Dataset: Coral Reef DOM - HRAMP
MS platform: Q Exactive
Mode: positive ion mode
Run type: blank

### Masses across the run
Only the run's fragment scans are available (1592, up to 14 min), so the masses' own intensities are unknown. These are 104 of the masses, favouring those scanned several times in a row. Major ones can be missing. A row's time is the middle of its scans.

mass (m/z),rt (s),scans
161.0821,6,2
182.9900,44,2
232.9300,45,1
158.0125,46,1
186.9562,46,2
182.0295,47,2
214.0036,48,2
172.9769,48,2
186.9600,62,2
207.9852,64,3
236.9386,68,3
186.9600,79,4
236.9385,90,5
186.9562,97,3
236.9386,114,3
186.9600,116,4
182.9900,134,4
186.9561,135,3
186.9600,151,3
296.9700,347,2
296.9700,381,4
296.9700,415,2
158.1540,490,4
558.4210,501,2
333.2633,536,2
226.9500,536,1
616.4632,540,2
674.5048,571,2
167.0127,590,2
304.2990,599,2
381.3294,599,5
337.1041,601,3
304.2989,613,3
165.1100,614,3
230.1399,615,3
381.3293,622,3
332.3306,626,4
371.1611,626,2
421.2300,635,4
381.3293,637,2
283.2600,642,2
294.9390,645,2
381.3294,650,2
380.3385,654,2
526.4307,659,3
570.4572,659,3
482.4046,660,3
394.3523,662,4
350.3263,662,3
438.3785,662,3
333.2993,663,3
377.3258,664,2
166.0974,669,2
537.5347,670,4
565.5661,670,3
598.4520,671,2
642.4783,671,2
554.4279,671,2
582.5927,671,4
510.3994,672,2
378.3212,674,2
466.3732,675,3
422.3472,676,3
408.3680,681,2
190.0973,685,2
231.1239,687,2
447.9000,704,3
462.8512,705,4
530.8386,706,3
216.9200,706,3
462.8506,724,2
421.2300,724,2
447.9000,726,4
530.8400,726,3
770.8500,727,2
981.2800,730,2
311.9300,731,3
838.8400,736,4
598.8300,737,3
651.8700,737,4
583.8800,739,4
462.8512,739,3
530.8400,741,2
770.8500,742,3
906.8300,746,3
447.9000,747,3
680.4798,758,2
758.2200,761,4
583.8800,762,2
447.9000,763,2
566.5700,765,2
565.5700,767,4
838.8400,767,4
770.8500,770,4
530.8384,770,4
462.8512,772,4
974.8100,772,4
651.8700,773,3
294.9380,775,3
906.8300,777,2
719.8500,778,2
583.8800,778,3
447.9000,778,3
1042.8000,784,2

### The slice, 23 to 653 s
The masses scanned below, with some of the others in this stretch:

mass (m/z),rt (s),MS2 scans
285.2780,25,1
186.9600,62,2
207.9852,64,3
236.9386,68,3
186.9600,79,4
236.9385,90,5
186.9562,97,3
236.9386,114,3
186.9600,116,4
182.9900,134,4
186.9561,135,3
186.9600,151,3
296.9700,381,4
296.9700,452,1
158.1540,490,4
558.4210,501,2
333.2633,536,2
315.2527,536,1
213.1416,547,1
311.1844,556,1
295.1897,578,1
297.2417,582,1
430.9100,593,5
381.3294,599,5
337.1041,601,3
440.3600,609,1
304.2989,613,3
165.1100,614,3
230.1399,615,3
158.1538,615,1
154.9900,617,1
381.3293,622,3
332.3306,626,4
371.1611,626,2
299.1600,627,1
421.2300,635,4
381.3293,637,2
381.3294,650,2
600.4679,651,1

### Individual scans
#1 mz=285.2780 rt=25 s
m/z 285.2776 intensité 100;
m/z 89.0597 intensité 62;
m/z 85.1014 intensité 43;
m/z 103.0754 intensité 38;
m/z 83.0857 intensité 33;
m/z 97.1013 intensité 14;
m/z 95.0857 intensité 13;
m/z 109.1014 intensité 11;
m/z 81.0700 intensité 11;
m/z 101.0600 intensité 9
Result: [M+H]+ of C18H36O2. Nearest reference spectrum Ethyl palmitate, CCCCCCCCCCCCCCCC(=O)OCC; the fit is partial, so an isomer is as likely. Lipid shorthand: FA 16:0 ethyl ester. Branching and double-bond position are not determined by this spectrum.
Annotated peaks:
83.0857: C6H11+
85.1014: C6H13+
95.0857: C7H11+
97.1013: C7H13+
103.0754: C5H11O2+
285.2776: precursor

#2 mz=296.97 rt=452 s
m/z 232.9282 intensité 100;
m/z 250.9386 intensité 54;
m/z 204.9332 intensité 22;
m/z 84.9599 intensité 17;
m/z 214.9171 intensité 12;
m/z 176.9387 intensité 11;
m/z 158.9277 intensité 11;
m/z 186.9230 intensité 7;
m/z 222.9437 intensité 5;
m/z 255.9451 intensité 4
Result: Reads as inorganic or metal-containing ion.

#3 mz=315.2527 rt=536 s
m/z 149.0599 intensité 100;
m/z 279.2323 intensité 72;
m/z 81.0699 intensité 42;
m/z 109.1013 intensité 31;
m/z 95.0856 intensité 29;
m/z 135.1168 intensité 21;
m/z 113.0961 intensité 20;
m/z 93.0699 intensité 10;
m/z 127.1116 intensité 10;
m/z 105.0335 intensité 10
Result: C18H34O4, [M+H]+: FA 18:1;O2 or an isomer (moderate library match). The places of the oxygens and of any double bond are not determined.
Annotated peaks:
81.0699: C6H9+
93.0699: C7H9+
95.0856: C7H11+
105.0335: C7H5O+
109.1013: C8H13+
113.0961: C7H13O+
135.1168: C10H15+
279.2323: C18H31O2+ (2 H2O lost)

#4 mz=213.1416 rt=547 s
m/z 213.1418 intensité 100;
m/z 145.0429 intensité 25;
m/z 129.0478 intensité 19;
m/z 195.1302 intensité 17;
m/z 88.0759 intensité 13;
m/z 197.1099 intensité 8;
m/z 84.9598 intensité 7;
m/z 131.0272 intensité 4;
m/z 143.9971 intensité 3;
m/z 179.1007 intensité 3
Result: Not annotated.

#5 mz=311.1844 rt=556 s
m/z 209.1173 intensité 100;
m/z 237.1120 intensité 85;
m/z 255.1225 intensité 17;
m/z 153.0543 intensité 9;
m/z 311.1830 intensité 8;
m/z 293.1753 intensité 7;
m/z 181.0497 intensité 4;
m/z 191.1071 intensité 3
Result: pranolium, C18H26NO2, [M+Na]+, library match (level 2). SMILES CC(C)[N+](C)(C)CC(O)COc1cccc2ccccc12.
Annotated peaks:
191.1071: C12H15O2+
209.1173: C13H16NNa+•
237.1120: C14H16NNaO+•
255.1225: C14H18NNaO2+•
311.1830: precursor

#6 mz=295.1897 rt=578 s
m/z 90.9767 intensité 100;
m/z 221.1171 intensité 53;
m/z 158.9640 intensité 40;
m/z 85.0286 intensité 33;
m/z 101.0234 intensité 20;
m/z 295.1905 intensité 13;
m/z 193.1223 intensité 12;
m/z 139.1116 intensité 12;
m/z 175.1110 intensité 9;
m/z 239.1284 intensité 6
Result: No confident match or formula.

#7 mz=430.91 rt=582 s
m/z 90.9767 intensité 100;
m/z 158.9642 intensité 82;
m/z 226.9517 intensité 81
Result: Reads as salt cluster ion.

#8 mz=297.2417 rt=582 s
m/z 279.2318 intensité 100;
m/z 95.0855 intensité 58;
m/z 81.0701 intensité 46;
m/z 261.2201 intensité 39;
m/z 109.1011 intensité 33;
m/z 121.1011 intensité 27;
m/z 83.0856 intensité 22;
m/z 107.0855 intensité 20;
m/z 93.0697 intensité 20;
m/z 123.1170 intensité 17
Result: Level 3: C18H32O3 | [M+H]+ | FA 18:2;O or isomer.
Annotated peaks:
81.0701: C6H9+
83.0856: C6H11+
93.0697: C7H9+
95.0855: C7H11+
107.0855: C8H11+
109.1011: C8H13+
121.1011: C9H13+
123.1170: C9H15+
261.2201: C18H29O+ (2 H2O lost)
279.2318: C18H31O2+ (H2O lost)

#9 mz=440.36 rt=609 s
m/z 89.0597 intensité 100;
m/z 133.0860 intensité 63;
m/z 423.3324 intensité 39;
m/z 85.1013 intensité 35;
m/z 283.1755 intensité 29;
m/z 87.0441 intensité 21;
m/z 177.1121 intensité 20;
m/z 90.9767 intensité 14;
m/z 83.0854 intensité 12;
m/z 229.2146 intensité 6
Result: Unknown.

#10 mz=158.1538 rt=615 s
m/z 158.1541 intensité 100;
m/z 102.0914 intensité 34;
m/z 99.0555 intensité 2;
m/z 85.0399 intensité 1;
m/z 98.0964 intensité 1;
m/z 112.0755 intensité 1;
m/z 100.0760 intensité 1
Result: Not annotated.

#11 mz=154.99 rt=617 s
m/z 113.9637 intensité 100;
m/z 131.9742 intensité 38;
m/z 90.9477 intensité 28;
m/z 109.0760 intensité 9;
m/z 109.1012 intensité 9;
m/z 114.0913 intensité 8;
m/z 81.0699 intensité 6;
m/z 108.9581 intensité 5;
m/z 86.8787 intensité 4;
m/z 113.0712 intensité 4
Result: Reads as inorganic or metal-containing ion.

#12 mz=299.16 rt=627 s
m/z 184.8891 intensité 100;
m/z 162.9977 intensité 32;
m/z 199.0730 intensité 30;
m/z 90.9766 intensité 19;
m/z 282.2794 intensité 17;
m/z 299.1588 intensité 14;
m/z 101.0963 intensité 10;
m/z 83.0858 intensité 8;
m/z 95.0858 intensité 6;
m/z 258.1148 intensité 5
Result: No confident match or formula.

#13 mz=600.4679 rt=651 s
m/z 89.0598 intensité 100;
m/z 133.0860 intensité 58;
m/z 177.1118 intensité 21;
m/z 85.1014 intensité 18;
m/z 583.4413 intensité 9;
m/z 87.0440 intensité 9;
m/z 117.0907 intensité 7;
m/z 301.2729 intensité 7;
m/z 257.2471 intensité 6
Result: Level 3: C30H62O10 | [M+NH4]+ | Polidocanol or isomer | CCCCCCCCCCCCOCCOCCOCCOCCOCCOCCOCCOCCOCCO Branching and double-bond position are not determined by this spectrum.
Annotated peaks:
85.1014: C6H13+
87.0440: C4H7O2+
89.0598: C4H9O2+
117.0907: C6H13O2+
133.0860: C6H13O3+
177.1118: C8H17O4+
257.2471: C16H33O2+
301.2729: C18H37O3+
583.4413: C30H63O10+ (NH3 lost)

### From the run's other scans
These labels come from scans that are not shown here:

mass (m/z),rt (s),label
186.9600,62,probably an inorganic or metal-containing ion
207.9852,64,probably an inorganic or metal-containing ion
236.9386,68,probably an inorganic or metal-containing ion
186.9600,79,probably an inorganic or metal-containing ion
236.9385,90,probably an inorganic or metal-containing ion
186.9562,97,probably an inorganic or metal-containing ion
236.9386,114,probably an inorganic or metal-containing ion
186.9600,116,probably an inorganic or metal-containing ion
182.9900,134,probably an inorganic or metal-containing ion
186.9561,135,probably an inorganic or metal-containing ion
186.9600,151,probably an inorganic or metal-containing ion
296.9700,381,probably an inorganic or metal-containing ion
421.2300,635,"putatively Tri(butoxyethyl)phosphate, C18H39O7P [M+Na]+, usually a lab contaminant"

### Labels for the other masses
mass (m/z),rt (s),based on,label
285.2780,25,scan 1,"tentatively Ethyl palmitate or an isomer, C18H36O2 [M+H]+"
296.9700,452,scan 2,probably an inorganic or metal-containing ion
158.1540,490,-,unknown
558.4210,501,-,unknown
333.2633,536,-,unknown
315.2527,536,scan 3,"tentatively FA 18:1;O2 or an isomer, C18H34O4 [M+H]+"
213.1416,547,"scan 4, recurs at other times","unknown (perhaps background, or a peak's tail)"
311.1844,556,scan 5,"putatively pranolium, C18H26NO2 [M+Na]+"
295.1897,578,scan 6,unknown
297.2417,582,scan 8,"tentatively FA 18:2;O or an isomer, C18H32O3 [M+H]+"
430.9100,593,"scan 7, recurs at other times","probably a salt cluster ion (perhaps background, or a peak's tail)"
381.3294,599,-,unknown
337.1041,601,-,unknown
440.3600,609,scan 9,unknown
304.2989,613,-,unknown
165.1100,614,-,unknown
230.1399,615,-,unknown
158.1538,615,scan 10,unknown
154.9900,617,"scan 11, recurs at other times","probably an inorganic or metal-containing ion (perhaps background, or a peak's tail)"
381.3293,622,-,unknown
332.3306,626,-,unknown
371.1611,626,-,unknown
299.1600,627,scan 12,unknown
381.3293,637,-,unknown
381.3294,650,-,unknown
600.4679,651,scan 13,"tentatively Polidocanol or an isomer, C30H62O10 [M+NH4]+, usually a lab contaminant"